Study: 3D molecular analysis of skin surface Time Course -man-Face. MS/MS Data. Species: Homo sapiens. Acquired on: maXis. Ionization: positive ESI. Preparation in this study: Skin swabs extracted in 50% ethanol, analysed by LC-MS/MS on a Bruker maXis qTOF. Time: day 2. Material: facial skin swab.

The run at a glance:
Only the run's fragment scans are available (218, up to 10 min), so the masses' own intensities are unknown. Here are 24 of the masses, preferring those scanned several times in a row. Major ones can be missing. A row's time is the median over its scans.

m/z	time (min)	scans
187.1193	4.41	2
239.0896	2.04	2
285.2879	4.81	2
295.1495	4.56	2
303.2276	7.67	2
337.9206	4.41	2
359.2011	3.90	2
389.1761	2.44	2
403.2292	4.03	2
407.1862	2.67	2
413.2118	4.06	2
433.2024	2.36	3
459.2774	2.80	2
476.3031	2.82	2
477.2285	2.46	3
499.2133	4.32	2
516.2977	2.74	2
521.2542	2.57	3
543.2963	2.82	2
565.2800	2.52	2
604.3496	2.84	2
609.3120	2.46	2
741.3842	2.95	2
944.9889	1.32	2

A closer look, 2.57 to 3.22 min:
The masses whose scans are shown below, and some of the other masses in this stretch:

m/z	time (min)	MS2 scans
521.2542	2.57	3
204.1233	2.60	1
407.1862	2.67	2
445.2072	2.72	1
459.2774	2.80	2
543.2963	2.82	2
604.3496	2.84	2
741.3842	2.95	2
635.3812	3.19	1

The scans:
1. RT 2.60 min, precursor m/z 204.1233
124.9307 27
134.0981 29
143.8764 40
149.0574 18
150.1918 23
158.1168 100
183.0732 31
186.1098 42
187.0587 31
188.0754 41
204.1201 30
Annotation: Best ion formula, uncertain: C9H18NO4+. Much of the strong signal is not assigned to this ion.

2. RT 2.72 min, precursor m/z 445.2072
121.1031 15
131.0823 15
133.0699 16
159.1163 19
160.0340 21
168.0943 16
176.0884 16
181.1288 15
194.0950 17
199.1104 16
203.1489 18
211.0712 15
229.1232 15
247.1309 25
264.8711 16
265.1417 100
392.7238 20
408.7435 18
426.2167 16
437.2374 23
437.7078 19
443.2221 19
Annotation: Best ion formula, uncertain: C21H33O10+. This scan alone may not settle the call. Much of the strong signal is not assigned to this ion.

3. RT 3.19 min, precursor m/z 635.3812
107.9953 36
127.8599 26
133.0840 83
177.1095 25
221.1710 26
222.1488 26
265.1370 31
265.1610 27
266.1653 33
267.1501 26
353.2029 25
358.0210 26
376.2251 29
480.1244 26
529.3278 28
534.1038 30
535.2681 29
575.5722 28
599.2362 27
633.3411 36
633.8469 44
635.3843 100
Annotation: Best ion formula, uncertain: C28H59O15+. Much of the strong signal is not assigned to this ion.

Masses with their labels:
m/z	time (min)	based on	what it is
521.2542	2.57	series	likely a PEG-type polymer or detergent, in a series with steps of C2H4O
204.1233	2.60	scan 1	tentatively C9H18NO4+ (the spectrum may be mixed)
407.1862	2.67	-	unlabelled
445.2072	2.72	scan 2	tentatively C21H33O10+ (the spectrum may be mixed)
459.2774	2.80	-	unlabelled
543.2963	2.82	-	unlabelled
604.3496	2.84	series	likely a PEG-type polymer or detergent, in a series with steps of C2H4O
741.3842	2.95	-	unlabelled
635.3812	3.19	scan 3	tentatively C28H59O15+ (the spectrum may be mixed)